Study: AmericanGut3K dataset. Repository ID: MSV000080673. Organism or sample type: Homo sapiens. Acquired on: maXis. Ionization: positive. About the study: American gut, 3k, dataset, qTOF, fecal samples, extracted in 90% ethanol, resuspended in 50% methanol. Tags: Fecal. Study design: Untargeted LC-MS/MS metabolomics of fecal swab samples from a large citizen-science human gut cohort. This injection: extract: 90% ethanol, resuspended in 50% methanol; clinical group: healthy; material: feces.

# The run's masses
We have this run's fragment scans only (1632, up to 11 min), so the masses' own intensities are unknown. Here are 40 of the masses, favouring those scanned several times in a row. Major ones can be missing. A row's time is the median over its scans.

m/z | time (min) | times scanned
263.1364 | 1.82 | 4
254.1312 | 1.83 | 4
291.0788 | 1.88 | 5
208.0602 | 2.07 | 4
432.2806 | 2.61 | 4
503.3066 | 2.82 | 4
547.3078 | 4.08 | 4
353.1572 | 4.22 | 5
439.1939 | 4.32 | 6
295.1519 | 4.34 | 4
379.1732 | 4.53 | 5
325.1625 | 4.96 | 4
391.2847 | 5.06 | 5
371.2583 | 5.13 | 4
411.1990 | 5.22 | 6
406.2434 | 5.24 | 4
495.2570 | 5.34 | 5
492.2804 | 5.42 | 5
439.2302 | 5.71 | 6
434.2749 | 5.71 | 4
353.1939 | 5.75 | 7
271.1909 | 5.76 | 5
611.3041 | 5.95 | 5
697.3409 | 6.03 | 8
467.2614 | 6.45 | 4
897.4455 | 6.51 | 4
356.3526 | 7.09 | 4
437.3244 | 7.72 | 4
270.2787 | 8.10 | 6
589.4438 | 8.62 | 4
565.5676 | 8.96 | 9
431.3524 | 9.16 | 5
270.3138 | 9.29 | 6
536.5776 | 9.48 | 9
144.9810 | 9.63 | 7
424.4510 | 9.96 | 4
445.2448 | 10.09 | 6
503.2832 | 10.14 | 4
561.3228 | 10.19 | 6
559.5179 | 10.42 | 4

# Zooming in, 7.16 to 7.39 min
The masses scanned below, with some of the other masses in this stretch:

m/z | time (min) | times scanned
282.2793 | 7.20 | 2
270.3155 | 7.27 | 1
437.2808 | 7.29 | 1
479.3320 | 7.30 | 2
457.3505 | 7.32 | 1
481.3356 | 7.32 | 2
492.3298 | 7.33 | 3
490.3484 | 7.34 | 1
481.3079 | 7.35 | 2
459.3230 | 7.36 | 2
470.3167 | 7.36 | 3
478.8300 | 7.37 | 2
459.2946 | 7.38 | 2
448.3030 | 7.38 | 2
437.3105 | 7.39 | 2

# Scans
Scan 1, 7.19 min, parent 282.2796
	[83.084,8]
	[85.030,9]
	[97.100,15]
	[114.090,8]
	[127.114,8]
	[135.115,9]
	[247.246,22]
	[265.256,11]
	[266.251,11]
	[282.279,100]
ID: The ion is C18H36NO+.

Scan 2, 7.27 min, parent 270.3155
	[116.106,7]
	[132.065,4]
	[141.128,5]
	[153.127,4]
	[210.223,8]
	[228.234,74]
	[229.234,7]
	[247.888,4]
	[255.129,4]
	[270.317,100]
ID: Ion formula probably C18H40N+. A better scan would help confirm this.

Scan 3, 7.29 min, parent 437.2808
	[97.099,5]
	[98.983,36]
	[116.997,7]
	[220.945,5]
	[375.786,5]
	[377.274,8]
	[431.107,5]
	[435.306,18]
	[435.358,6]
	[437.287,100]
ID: Unknown.

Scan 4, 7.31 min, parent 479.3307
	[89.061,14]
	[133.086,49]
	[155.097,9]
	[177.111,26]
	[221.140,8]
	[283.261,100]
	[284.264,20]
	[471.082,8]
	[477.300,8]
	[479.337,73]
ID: Low-mass fragments fit 89.061 C4H9O2+.

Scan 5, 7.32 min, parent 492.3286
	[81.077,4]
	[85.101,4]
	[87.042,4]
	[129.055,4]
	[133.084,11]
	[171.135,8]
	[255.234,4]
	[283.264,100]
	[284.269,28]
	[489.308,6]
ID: Ion formula probably C28H46NO6+. A better scan would help confirm this.
Fragment ions:
- 283.264 C18H35O2+

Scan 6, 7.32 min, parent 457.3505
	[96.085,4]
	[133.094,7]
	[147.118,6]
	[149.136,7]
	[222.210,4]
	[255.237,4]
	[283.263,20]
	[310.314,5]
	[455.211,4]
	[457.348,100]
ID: Ion formula probably C26H49O6+. A better scan would help confirm this.

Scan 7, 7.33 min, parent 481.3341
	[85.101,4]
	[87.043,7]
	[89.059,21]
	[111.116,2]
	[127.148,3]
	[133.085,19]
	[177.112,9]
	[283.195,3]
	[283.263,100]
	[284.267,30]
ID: Low-mass fragments fit 89.059 C4H9O2+, 87.043 C4H7O2+. Often a marker: 89.059 (polyethylene glycol unit); isomers are possible.

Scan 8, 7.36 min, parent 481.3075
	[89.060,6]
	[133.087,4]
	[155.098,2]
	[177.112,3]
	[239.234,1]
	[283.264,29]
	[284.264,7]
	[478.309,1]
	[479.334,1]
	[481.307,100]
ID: Ion formula probably C29H46KO3+. Another ion of the same compound would help confirm this.
Fragment ions:
- 283.264 C18H35O2+
- 481.307 C29H46KO3+ (precursor)

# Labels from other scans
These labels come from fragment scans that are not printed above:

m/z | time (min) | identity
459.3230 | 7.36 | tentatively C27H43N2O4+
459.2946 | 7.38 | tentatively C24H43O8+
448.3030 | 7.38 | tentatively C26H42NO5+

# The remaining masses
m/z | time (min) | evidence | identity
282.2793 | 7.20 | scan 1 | probably C18H36NO+
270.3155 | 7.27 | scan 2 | tentatively C18H40N+
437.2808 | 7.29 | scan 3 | not assigned
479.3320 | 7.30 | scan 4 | not assigned
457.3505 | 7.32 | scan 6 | tentatively C26H49O6+
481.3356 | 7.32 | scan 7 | not assigned
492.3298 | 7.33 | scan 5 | tentatively C28H46NO6+
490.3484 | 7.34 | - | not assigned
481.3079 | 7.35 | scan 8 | tentatively C29H46KO3+
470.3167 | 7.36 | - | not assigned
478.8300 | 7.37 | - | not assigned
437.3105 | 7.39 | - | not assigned